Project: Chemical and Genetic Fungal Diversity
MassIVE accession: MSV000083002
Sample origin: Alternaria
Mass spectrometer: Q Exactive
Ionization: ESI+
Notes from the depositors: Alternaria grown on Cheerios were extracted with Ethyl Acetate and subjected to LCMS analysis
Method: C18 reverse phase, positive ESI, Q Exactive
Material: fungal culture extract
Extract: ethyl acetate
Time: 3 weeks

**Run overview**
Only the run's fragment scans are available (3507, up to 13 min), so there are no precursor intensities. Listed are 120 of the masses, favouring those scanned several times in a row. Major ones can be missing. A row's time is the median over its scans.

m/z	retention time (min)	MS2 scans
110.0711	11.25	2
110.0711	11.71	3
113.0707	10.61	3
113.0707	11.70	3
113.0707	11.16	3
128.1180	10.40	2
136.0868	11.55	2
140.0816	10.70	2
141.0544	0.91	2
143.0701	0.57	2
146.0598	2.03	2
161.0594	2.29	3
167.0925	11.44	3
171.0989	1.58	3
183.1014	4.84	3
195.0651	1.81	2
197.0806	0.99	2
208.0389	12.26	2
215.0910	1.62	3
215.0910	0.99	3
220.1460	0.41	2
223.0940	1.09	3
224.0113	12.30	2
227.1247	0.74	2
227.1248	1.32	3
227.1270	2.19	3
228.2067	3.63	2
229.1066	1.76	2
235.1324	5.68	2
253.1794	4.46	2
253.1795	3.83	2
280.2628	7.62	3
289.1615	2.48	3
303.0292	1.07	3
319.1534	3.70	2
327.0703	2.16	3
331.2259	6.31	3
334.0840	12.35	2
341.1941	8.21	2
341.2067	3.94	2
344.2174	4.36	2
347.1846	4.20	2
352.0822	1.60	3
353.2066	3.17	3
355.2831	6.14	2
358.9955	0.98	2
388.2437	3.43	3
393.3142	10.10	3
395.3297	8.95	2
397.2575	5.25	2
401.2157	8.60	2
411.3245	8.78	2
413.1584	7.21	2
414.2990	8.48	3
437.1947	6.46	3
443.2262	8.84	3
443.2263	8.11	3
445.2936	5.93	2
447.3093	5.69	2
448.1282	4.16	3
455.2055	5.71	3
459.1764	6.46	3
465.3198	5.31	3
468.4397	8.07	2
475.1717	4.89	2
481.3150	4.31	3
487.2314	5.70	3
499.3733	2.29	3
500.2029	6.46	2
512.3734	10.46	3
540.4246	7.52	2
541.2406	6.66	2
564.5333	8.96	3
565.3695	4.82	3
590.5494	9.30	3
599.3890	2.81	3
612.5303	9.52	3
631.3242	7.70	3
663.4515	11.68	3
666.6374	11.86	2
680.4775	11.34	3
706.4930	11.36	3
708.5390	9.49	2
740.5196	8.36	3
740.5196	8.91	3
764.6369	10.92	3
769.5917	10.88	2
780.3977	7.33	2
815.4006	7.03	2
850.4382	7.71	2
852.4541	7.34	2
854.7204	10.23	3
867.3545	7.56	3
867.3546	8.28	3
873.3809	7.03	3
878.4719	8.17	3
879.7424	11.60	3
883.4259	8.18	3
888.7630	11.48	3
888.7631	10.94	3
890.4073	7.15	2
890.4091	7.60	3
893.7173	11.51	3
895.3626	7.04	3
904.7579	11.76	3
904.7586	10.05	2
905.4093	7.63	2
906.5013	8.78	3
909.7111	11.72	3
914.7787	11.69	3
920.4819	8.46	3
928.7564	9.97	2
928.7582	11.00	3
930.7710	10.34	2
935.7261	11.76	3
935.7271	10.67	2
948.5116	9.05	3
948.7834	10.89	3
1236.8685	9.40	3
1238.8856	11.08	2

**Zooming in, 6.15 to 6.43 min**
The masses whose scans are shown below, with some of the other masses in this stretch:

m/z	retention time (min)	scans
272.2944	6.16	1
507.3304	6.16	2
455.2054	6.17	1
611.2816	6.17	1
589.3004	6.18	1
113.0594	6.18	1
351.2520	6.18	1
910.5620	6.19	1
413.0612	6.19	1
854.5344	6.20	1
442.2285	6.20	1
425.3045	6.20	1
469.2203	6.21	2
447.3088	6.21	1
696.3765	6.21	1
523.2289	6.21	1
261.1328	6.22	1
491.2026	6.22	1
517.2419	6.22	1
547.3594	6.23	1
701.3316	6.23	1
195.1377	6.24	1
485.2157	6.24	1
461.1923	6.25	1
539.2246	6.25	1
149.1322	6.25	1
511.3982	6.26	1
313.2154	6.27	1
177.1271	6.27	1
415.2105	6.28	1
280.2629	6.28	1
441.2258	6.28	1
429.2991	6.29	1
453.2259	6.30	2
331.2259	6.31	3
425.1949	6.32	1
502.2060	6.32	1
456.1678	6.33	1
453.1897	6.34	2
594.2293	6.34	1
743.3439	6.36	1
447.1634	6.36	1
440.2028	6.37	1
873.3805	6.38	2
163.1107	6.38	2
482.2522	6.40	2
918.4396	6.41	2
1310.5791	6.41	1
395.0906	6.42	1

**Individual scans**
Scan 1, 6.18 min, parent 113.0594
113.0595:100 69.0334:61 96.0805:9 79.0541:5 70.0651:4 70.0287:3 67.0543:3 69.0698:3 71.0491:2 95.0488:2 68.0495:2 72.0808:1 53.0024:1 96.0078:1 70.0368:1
[M+H-H2O]+ of C6H10O3; best candidate, uncertain: (Hydroxyethyl)methacrylate, C=C(C)C(=O)OCCO. Estimated probability 0.67.
Peaks:
- 113.0595: C6H9O2+ (precursor)
- 69.0698: C5H9+ (loss of CO2)
- 69.0334: C4H5O+ (loss of C2H4O)
- 67.0543: C5H7+ (loss of CH2O2)
Possible structures for C6H10O3 [M+H-H2O]+ (probability):
- (Hydroxyethyl)methacrylate, C=C(C)C(=O)OCCO, p=0.67
- not listed, p=0.33

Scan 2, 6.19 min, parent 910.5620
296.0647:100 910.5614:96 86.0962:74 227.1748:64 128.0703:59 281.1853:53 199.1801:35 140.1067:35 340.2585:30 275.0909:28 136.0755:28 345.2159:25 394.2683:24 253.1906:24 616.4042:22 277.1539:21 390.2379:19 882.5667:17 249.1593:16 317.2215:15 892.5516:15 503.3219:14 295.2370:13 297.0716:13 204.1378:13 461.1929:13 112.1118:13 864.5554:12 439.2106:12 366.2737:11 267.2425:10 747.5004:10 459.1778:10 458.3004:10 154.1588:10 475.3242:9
Losses from the precursor: H2O to 892.5516, CO to 882.5667, CH2O2 to 864.5554. Fragments with one fitting formula: 154.1588 C10H20N+, 140.1067 C8H14NO+, 136.0755 C8H10NO+, 128.0703 C6H10NO2+, 112.1118 C7H14N+, 86.0962 C5H12N+. Possible markers: 136.0755 (tyrosine immonium), 86.0962 (leucine or isoleucine immonium).

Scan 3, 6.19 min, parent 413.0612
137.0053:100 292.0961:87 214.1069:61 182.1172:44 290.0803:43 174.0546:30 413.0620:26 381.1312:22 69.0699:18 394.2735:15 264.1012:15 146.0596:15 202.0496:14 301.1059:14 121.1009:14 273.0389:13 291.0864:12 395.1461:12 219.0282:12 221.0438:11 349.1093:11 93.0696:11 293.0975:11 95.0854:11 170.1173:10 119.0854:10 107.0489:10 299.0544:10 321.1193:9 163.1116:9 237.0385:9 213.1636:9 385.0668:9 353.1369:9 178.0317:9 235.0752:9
Ranked ion formulas (unconfirmed): C20H17N2O4S2+, score 0.33. Fragments with one fitting formula: 170.1173 C9H16NO2+, 163.1116 C11H15O+, 121.1009 C9H13+, 119.0854 C9H11+, 107.0489 C7H7O+, 95.0854 C7H11+, 93.0696 C7H9+, 69.0699 C5H9+.

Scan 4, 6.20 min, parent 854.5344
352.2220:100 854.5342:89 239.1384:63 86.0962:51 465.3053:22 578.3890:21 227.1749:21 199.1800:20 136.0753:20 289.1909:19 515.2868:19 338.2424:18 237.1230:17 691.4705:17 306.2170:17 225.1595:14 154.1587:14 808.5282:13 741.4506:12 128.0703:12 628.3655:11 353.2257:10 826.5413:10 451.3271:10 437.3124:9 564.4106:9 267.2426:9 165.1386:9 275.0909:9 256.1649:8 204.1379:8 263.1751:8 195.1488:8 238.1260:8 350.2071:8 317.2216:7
Losses from the precursor: CO to 826.5413, CH2O2 to 808.5282. Fragments with one fitting formula: 165.1386 C10H17N2+, 154.1587 C10H20N+, 136.0753 C8H10NO+, 128.0703 C6H10NO2+, 86.0962 C5H12N+. Possible markers: 136.0753 (tyrosine immonium), 86.0962 (leucine or isoleucine immonium).

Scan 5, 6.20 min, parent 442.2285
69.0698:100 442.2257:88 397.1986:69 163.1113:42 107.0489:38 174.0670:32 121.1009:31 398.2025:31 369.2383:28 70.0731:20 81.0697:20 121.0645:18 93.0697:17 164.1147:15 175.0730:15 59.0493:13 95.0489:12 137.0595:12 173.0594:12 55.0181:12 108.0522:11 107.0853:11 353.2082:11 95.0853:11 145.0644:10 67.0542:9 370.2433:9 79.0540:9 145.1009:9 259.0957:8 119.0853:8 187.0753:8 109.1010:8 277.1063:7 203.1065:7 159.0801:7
Fragments with one fitting formula: 163.1113 C11H15O+, 145.1009 C11H13+, 121.1009 C9H13+, 121.0645 C8H9O+, 119.0853 C9H11+, 109.1010 C8H13+, 107.0853 C8H11+, 107.0489 C7H7O+, 95.0853 C7H11+, 95.0489 C6H7O+, 93.0697 C7H9+, 81.0697 C6H9+, 79.0540 C6H7+, 69.0698 C5H9+, 67.0542 C5H7+, 59.0493 C3H7O+, 55.0181 C3H3O+.

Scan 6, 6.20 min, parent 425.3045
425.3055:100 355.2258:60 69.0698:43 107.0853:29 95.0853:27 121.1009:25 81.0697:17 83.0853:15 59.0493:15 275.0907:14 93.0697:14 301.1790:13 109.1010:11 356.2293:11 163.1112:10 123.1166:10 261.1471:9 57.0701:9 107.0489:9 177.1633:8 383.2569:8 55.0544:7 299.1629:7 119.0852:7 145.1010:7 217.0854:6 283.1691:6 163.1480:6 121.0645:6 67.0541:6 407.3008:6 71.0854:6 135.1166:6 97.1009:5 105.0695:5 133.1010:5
Best ion formula, uncertain: C28H41O3+. This scan alone may not settle the call. Estimated probability 0.87.
Peaks:
- 425.3055: C28H41O3+ (precursor)
- 383.2569: C25H35O3+ (loss of C3H6)
- 355.2258: C23H31O3+ (loss of C5H10)
- 301.1790: C19H25O3+ (loss of C9H16)
- 299.1629: C19H23O3+ (loss of C9H18)
- 283.1691: C19H23O2+ (loss of C9H18O)
- 261.1471: C16H21O3+ (loss of C12H20)
- 217.0854: C13H13O3+
- 177.1633: C13H21+
- 163.1480: C12H19+
- 163.1112: C11H15O+
- 145.1010: C11H13+
- 135.1166: C10H15+
- 133.1010: C10H13+
- 123.1166: C9H15+
- 121.1009: C9H13+
- 121.0645: C8H9O+
- 119.0852: C9H11+
- 109.1010: C8H13+
- 107.0853: C8H11+
- 107.0489: C7H7O+
- 105.0695: C8H9+
- 97.1009: C7H13+
- 95.0853: C7H11+
- 93.0697: C7H9+
- 83.0853: C6H11+
- 81.0697: C6H9+
- 71.0854: C5H11+
- 69.0698: C5H9+
- 67.0541: C5H7+
- 59.0493: C3H7O+
- 57.0701: C4H9+
- 55.0544: C4H7+

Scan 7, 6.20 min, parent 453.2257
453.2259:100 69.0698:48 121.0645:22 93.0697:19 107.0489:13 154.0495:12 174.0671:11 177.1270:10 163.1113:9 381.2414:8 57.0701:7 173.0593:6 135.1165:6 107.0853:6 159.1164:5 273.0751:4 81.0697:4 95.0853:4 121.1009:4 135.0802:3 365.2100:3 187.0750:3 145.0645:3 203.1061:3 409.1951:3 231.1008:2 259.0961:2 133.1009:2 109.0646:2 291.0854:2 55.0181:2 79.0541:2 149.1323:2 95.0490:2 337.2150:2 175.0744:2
Ion C27H33O6+, likely [M+H]+ of C27H32O6; structure open. Estimated probability 0.78.
Peaks:
- 453.2259: C27H33O6+ (precursor)
- 381.2414: C25H33O3+ (loss of C2O3)
- 365.2100: C24H29O3+ (loss of C3H4O3)
- 337.2150: C23H29O2+ (loss of C4H4O4)
- 291.0854: C15H15O6+ (loss of C12H18)
- 273.0751: C15H13O5+ (loss of C12H20O)
- 259.0961: C15H15O4+ (loss of C12H18O2)
- 231.1008: C14H15O3+
- 203.1061: C13H15O2+
- 187.0750: C12H11O2+
- 177.1270: C12H17O+
- 174.0671: C11H10O2+•
- 173.0593: C11H9O2+
- 163.1113: C11H15O+
- 159.1164: C12H15+
- 149.1323: C11H17+
- 145.0645: C10H9O+
- 135.1165: C10H15+
- 135.0802: C9H11O+
- 133.1009: C10H13+
- 121.1009: C9H13+
- 121.0645: C8H9O+
- 109.0646: C7H9O+
- 107.0853: C8H11+
- 107.0489: C7H7O+
- 95.0853: C7H11+
- 95.0490: C6H7O+
- 93.0697: C7H9+
- 81.0697: C6H9+
- 79.0541: C6H7+
- 69.0698: C5H9+
- 57.0701: C4H9+
- 55.0181: C3H3O+
Possible structures for C27H32O6 [M+H]+ (probability):
- CCCCCC=CC=CC=CC(=O)C1C(=O)OC2(C)C(=O)C=C3C=C(CC(C)O)OC=C3C12, p=0.17
- CCC(C)C=C(C)C=CC=CC(=O)C1C(=O)OC2(C)C(=O)C=C3C=C(CC(C)O)OC=C3C12 (in silico), p=0.05
- not listed, p=0.78

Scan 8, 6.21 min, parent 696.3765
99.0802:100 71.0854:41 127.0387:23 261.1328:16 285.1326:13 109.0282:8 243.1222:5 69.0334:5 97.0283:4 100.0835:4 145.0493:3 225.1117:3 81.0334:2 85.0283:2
Ion C32H58NO15+, likely [M+NH4]+ of C32H54O15; structure open. Estimated probability 0.83.
Peaks:
- 285.1326: C14H21O6+
- 261.1328: C12H21O6+
- 243.1222: C12H19O5+
- 127.0387: C6H7O3+
- 109.0282: C6H5O2+
- 99.0802: C6H11O+
- 71.0854: C5H11+
- 69.0334: C4H5O+

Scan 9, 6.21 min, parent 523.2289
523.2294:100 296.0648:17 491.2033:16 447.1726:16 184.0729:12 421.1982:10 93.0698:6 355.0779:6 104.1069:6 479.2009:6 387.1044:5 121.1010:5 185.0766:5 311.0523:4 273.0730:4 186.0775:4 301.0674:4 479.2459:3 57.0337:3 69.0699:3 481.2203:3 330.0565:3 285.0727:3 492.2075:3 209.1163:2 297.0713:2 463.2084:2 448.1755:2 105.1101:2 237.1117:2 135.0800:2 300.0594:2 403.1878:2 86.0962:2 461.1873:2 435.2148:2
Losses from the precursor: CH4O to 491.2033, C2H4O2 to 463.2084. Fragments with one fitting formula: 135.0800 C9H11O+, 121.1010 C9H13+, 104.1069 C5H14NO+, 93.0698 C7H9+, 86.0962 C5H12N+, 69.0699 C5H9+, 57.0337 C3H5O+. Possible markers: 104.1069 (choline).

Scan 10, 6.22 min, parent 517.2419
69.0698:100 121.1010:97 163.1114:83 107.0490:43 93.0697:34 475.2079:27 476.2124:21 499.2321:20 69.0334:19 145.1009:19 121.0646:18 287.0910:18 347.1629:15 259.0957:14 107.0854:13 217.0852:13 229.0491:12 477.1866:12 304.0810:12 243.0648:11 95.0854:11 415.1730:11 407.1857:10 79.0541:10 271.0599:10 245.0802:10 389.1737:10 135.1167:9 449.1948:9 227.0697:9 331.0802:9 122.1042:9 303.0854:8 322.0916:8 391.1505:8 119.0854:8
Ion C28H37O9+, likely [M+H]+ of C28H36O9; structure open. Estimated probability 0.81.
Peaks:
- 499.2321: C28H35O8+ (loss of H2O)
- 449.1948: C27H29O6+
- 415.1730: C23H27O7+ (loss of C5H10O2)
- 407.1857: C25H27O5+
- 389.1737: C25H25O4+
- 331.0802: C17H15O7+ (loss of C11H22O2)
- 303.0854: C16H15O6+
- 287.0910: C16H15O5+
- 271.0599: C15H11O5+
- 259.0957: C15H15O4+
- 245.0802: C14H13O4+
- 243.0648: C14H11O4+
- 229.0491: C13H9O4+
- 227.0697: C14H11O3+
- 217.0852: C13H13O3+
- 163.1114: C11H15O+
- 145.1009: C11H13+
- 135.1167: C10H15+
- 121.1010: C9H13+
- 121.0646: C8H9O+
- 119.0854: C9H11+
- 107.0854: C8H11+
- 107.0490: C7H7O+
- 95.0854: C7H11+
- 93.0697: C7H9+
- 79.0541: C6H7+
- 69.0698: C5H9+
- 69.0334: C4H5O+

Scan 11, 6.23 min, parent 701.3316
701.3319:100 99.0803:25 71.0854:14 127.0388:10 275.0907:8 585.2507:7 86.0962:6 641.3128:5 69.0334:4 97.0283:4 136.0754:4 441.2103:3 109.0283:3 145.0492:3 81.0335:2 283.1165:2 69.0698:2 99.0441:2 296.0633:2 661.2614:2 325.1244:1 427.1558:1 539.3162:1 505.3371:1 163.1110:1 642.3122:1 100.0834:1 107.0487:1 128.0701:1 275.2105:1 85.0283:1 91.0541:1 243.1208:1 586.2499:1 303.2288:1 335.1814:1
Elutes with scan 8, and the two masses fit one molecule, C32H54O15, as [M+NH4]+ there and [M+Na]+ here. From this scan alone: Fragments with one fitting formula: 145.0492 C6H9O4+, 136.0754 C8H10NO+, 127.0388 C6H7O3+, 109.0283 C6H5O2+, 99.0803 C6H11O+, 99.0441 C5H7O2+, 97.0283 C5H5O2+, 86.0962 C5H12N+, 81.0335 C5H5O+, 71.0854 C5H11+, 69.0698 C5H9+, 69.0334 C4H5O+. Possible markers: 86.0962 (leucine or isoleucine immonium).

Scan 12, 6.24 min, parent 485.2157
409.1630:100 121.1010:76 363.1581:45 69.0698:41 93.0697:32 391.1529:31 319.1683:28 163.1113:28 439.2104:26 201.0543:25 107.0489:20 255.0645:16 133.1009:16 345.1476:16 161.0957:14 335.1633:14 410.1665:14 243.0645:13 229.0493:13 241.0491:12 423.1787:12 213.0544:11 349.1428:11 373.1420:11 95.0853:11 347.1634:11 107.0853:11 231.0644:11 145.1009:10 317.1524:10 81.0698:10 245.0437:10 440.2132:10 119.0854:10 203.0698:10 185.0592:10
Ion formula C27H33O8+; adduct and structure open. Estimated probability 0.99.
Peaks:
- 439.2104: C26H31O6+ (loss of CH2O2)
- 423.1787: C25H27O6+ (loss of C2H6O2)
- 409.1630: C24H25O6+ (loss of C3H8O2)
- 391.1529: C24H23O5+
- 373.1420: C24H21O4+
- 363.1581: C23H23O4+ (loss of C4H10O4)
- 349.1428: C22H21O4+ (loss of C5H12O4)
- 347.1634: C23H23O3+ (loss of C4H10O5)
- 335.1633: C22H23O3+ (loss of C5H10O5)
- 319.1683: C22H23O2+ (loss of C5H10O6)
- 317.1524: C22H21O2+ (loss of C5H12O6)
- 255.0645: C15H11O4+
- 245.0437: C13H9O5+
- 243.0645: C14H11O4+
- 241.0491: C14H9O4+
- 231.0644: C13H11O4+
- 229.0493: C13H9O4+
- 213.0544: C13H9O3+
- 203.0698: C12H11O3+
- 201.0543: C12H9O3+
- 185.0592: C12H9O2+
- 163.1113: C11H15O+
- 161.0957: C11H13O+
- 145.1009: C11H13+
- 133.1009: C10H13+
- 121.1010: C9H13+
- 119.0854: C9H11+
- 107.0853: C8H11+
- 107.0489: C7H7O+
- 95.0853: C7H11+
- 93.0697: C7H9+
- 81.0698: C6H9+
- 69.0698: C5H9+

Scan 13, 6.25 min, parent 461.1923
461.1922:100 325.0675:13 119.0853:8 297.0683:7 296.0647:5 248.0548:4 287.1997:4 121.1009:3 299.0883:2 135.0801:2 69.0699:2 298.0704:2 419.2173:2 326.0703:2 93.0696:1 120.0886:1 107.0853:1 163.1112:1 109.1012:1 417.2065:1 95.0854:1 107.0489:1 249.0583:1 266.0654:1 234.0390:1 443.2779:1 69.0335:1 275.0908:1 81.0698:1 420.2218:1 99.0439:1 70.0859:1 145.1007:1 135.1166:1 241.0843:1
Ion C26H30NaO6+, likely [M+Na]+ of C26H30O6; structure open. Estimated probability 0.82.
Peaks:
- 461.1922: C26H30NaO6+ (precursor)
- 325.0675: C16H14NaO6+ (loss of C10H16)
- 299.0883: C15H16NaO5+ (loss of C11H14O)
- 296.0647: C15H13NaO5+•
- 287.1997: C19H27O2+ (loss of C7H3NaO4)
- 275.0908: C15H15O5+ (loss of C11H15NaO)
- 163.1112: C11H15O+
- 145.1007: C11H13+
- 135.1166: C10H15+
- 135.0801: C9H11O+
- 121.1009: C9H13+
- 119.0853: C9H11+
- 109.1012: C8H13+
- 107.0853: C8H11+
- 107.0489: C7H7O+
- 99.0439: C5H7O2+
- 95.0854: C7H11+
- 93.0696: C7H9+
- 81.0698: C6H9+
- 69.0699: C5H9+
- 69.0335: C4H5O+

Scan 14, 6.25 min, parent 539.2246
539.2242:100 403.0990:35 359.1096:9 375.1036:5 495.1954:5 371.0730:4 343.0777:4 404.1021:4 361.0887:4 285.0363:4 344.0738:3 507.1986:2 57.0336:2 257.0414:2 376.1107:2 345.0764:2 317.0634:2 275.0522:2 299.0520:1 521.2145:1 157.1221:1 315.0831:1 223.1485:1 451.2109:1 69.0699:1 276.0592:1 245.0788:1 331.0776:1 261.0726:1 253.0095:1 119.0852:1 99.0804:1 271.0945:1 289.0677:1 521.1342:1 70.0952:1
Appears at about the same time as scan 10, and the two masses fit one molecule, C28H36O9, as [M+H]+ there and [M+Na]+ here. The ion is then C28H36NaO9+.
Peaks:
- 539.2242: C28H36NaO9+ (precursor)
- 507.1986: C27H32NaO8+ (loss of CH4O)
- 403.0990: C18H20NaO9+ (loss of C10H16)
- 375.1036: C17H20NaO8+ (loss of C11H16O)
- 371.0730: C17H16NaO8+ (loss of C11H20O)
- 361.0887: C16H18NaO8+ (loss of C12H18O)
- 359.1096: C17H20NaO7+ (loss of C11H16O2)
- 343.0777: C16H16NaO7+ (loss of C12H20O2)
- 317.0634: C14H14NaO7+
- 285.0363: C13H10NaO6+
- 275.0522: C12H12NaO6+
- 257.0414: C12H10NaO5+
- 57.0336: C3H5O+

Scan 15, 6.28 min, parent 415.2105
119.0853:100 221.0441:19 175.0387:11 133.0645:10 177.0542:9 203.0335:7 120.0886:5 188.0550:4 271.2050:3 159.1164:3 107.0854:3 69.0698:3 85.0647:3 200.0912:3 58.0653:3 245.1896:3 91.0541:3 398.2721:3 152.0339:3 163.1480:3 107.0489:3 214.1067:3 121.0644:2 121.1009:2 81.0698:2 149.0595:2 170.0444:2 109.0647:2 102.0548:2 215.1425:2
Ion C24H31O6+, likely [M+H]+ of C24H30O6; structure open. Estimated probability 0.84.
Peaks:
- 221.0441: C11H9O5+ (loss of C13H22O)
- 203.0335: C11H7O4+
- 177.0542: C10H9O3+
- 175.0387: C10H7O3+
- 133.0645: C9H9O+
- 119.0853: C9H11+
Possible structures for C24H30O6 [M+H]+ (probability):
- Dimethyldibenzylidene sorbitol, Cc1ccc(C2OC3COC(c4ccc(C)c(C)c4)OC3C(C(O)CO)O2)cc1C, p=0.07
- Austinoneol, C=C1C2(C)CC3=C(C)C4(C=CC(=O)OC4(C)C)CCC3(C)C1(C(=O)OC)C(=O)C2O, p=0.05
- not listed, p=0.88

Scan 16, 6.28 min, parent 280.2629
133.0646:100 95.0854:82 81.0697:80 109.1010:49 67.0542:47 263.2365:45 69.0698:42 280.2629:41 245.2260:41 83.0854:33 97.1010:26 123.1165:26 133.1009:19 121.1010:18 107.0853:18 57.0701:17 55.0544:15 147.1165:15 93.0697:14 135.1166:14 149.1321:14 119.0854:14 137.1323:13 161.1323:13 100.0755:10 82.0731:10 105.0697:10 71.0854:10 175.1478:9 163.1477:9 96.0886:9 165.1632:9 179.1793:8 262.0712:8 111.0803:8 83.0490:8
Ion formula C18H34NO+; adduct and structure open. Estimated probability 0.99.
Peaks:
- 280.2629: C18H34NO+ (precursor)
- 263.2365: C18H31O+ (loss of NH3)
- 245.2260: C18H29+ (loss of H2O + NH3)
- 179.1793: C13H23+ (loss of C5H11NO)
- 165.1632: C12H21+ (loss of C6H13NO)
- 163.1477: C12H19+ (loss of C6H15NO)
- 149.1321: C11H17+ (loss of C7H17NO)
- 147.1165: C11H15+
- 137.1323: C10H17+ (loss of C8H17NO)
- 135.1166: C10H15+ (loss of C8H19NO)
- 133.1009: C10H13+
- 123.1165: C9H15+ (loss of C9H19NO)
- 121.1010: C9H13+ (loss of C9H21NO)
- 119.0854: C9H11+
- 111.0803: C7H11O+ (loss of C11H23N)
- 109.1010: C8H13+ (loss of C10H21NO)
- 107.0853: C8H11+ (loss of C10H23NO)
- 105.0697: C8H9+
- 100.0755: C5H10NO+ (loss of C13H24)
- 97.1010: C7H13+ (loss of C11H21NO)
- 95.0854: C7H11+ (loss of C11H23NO)
- 93.0697: C7H9+ (loss of C11H25NO)
- 83.0854: C6H11+ (loss of C12H23NO)
- 83.0490: C5H7O+ (loss of C13H27N)
- 81.0697: C6H9+ (loss of C12H25NO)
- 71.0854: C5H11+
- 69.0698: C5H9+
- 67.0542: C5H7+
- 57.0701: C4H9+
- 55.0544: C4H7+

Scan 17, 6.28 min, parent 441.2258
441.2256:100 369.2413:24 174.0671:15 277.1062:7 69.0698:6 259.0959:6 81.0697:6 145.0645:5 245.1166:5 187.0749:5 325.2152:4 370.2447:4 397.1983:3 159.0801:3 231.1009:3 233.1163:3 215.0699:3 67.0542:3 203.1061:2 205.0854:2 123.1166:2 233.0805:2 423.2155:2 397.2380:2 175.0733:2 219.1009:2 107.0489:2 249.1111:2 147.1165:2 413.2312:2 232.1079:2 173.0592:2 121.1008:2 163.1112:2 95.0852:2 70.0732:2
Best ion formula, uncertain: C26H33O6+. Estimated probability 0.77.
Peaks:
- 441.2256: C26H33O6+ (precursor)
- 423.2155: C26H31O5+ (loss of H2O)
- 413.2312: C25H33O5+ (loss of CO)
- 397.2380: C25H33O4+ (loss of CO2)
- 369.2413: C24H33O3+ (loss of C2O3)
- 325.2152: C22H29O2+ (loss of C4H4O4)
- 277.1062: C15H17O5+ (loss of C11H16O)
- 259.0959: C15H15O4+ (loss of C11H18O2)
- 249.1111: C14H17O4+ (loss of C12H16O2)
- 245.1166: C15H17O3+ (loss of C11H16O3)
- 233.1163: C14H17O3+
- 233.0805: C13H13O4+
- 231.1009: C14H15O3+
- 219.1009: C13H15O3+
- 215.0699: C13H11O3+
- 205.0854: C12H13O3+
- 203.1061: C13H15O2+
- 187.0749: C12H11O2+
- 174.0671: C11H10O2+•
- 173.0592: C11H9O2+
- 163.1112: C11H15O+
- 159.0801: C11H11O+
- 147.1165: C11H15+
- 145.0645: C10H9O+
- 123.1166: C9H15+
- 121.1008: C9H13+
- 107.0489: C7H7O+
- 95.0852: C7H11+
- 81.0697: C6H9+
- 69.0698: C5H9+
- 67.0542: C5H7+

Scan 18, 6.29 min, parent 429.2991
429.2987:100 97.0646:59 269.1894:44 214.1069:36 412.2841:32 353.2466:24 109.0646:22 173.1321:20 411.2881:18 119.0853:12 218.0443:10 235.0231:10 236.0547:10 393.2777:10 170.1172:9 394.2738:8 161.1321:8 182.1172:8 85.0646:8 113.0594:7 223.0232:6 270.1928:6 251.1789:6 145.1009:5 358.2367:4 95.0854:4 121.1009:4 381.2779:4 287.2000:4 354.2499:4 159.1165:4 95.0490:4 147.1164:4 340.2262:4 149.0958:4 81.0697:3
Ion C27H41O4+, likely [M+H]+ of C27H40O4; structure open. Estimated probability 0.96. Class: Steroids and steroid derivatives.
Peaks:
- 429.2987: C27H41O4+ (precursor)
- 411.2881: C27H39O3+ (loss of H2O)
- 393.2777: C27H37O2+ (loss of 2 H2O)
- 381.2779: C26H37O2+ (loss of CH4O2)
- 353.2466: C24H33O2+ (loss of C3H8O2)
- 287.2000: C19H27O2+ (loss of C8H14O2)
- 269.1894: C19H25O+ (loss of C8H16O3)
- 251.1789: C19H23+ (loss of C8H18O4)
- 173.1321: C13H17+
- 161.1321: C12H17+
- 159.1165: C12H15+
- 149.0958: C10H13O+
- 147.1164: C11H15+
- 145.1009: C11H13+
- 121.1009: C9H13+
- 119.0853: C9H11+
- 113.0594: C6H9O2+
- 109.0646: C7H9O+
- 97.0646: C6H9O+
- 95.0854: C7H11+
- 95.0490: C6H7O+
- 85.0646: C5H9O+
- 81.0697: C6H9+
Possible structures for C27H40O4 [M+H]+ (probability):
- CC1C2C(CC3C4CCC5=CC(=O)CCC5(C)C4CCC32C)OC12CCC(C)(CO)O2 (in silico), p=0.06
- CC1C2C(CC3C4CC=C5CC(=O)CCC5(C)C4CCC32C)OC12CCC(C)(O)CO2, p=0.04
- CC(CCC1OC2CC3C4CCC5=CC(=O)CCC5(C)C4CCC3(C)C2C1C)C(=O)O, p=0.04
- not listed, p=0.86

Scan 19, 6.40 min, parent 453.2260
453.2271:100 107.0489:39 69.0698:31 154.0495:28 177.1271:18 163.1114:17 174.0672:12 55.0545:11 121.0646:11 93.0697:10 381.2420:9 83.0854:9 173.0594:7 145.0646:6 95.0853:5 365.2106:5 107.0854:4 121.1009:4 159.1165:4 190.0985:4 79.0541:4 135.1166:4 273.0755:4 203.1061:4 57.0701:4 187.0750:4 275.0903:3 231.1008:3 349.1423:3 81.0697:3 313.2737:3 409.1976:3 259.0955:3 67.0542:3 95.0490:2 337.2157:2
Ion C27H33O6+, likely [M+H]+ of C27H32O6; structure open. Estimated probability 0.76.
Peaks:
- 453.2271: C27H33O6+ (precursor)
- 381.2420: C25H33O3+ (loss of C2O3)
- 365.2106: C24H29O3+ (loss of C3H4O3)
- 349.1423: C22H21O4+ (loss of C5H12O2)
- 337.2157: C23H29O2+ (loss of C4H4O4)
- 275.0903: C15H15O5+ (loss of C12H18O)
- 273.0755: C15H13O5+ (loss of C12H20O)
- 259.0955: C15H15O4+ (loss of C12H18O2)
- 231.1008: C14H15O3+
- 203.1061: C13H15O2+
- 190.0985: C12H14O2+•
- 187.0750: C12H11O2+
- 177.1271: C12H17O+
- 174.0672: C11H10O2+•
- 173.0594: C11H9O2+
- 163.1114: C11H15O+
- 159.1165: C12H15+
- 145.0646: C10H9O+
- 135.1166: C10H15+
- 121.1009: C9H13+
- 121.0646: C8H9O+
- 107.0854: C8H11+
- 107.0489: C7H7O+
- 95.0853: C7H11+
- 95.0490: C6H7O+
- 93.0697: C7H9+
- 83.0854: C6H11+
- 81.0697: C6H9+
- 79.0541: C6H7+
- 69.0698: C5H9+
- 67.0542: C5H7+
- 57.0701: C4H9+
- 55.0545: C4H7+
Possible structures for C27H32O6 [M+H]+ (probability):
- CCCCCC=CC=CC=CC(=O)C1C(=O)OC2(C)C(=O)C=C3C=C(CC(C)O)OC=C3C12, p=0.17
- CCC(C)C=C(C)C=CC=CC(=O)C1C(=O)OC2(C)C(=O)C=C3C=C(CC(C)O)OC=C3C12 (in silico), p=0.05
- not listed, p=0.78

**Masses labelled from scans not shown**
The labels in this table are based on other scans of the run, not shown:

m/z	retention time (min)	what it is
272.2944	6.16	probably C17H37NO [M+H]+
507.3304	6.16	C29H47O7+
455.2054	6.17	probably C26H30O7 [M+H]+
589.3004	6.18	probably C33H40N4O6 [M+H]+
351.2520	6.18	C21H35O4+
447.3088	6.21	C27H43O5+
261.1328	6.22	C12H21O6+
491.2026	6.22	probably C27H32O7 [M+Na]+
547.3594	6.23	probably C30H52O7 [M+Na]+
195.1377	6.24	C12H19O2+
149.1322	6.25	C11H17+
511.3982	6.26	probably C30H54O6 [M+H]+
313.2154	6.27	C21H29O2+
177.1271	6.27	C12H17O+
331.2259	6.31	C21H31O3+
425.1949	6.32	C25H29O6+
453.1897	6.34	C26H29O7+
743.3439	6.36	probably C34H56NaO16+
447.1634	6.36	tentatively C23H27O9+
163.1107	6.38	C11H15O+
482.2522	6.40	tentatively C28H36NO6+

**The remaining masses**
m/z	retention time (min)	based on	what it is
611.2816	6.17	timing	probably [M+Na]+ of the molecule that gives 589.3004 (C33H40N4O6)
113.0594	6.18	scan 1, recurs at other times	tentatively (Hydroxyethyl)methacrylate, C6H10O3 [M+H-H2O]+, usually a lab contaminant (perhaps background, or a peak's tail)
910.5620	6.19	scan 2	unknown
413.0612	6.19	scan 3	unknown
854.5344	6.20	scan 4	unknown
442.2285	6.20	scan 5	unknown
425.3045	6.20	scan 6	tentatively C28H41O3+
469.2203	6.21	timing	probably [M+H]+ of the molecule that gives 491.2026 (C27H32O7)
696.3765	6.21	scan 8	probably C32H54O15 [M+NH4]+
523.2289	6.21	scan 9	unknown
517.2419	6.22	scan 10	probably C28H36O9 [M+H]+
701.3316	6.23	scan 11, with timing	probably [M+Na]+ of the molecule that gives 696.3765 (C32H54O15)
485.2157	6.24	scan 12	C27H33O8+
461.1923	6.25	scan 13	probably C26H30O6 [M+Na]+
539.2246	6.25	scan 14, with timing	probably [M+Na]+ of the molecule that gives 517.2419 (C28H36O9)
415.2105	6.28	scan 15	probably C24H30O6 [M+H]+
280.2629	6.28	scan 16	C18H34NO+
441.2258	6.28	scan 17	tentatively C26H33O6+
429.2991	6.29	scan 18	probably C27H40O4 [M+H]+
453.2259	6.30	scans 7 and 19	probably C27H32O6 [M+H]+
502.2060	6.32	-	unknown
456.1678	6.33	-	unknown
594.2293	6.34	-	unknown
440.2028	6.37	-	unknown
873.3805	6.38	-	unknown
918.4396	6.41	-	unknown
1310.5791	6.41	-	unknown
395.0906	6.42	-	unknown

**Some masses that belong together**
- At 6.18 min, 2 masses probably come from one molecule, C33H40N4O6: 589.3004 [M+H]+ and 611.2816 [M+Na]+.
- At 6.21 min, 2 masses probably come from one molecule, C32H54O15: 696.3765 [M+NH4]+ and 701.3316 [M+Na]+.
- At 6.22 min, 2 masses probably come from one molecule, C27H32O7: 491.2026 [M+Na]+ and 469.2203 [M+H]+.
- At 6.22 min, 2 masses probably come from one molecule, C28H36O9: 517.2419 [M+H]+ and 539.2246 [M+Na]+.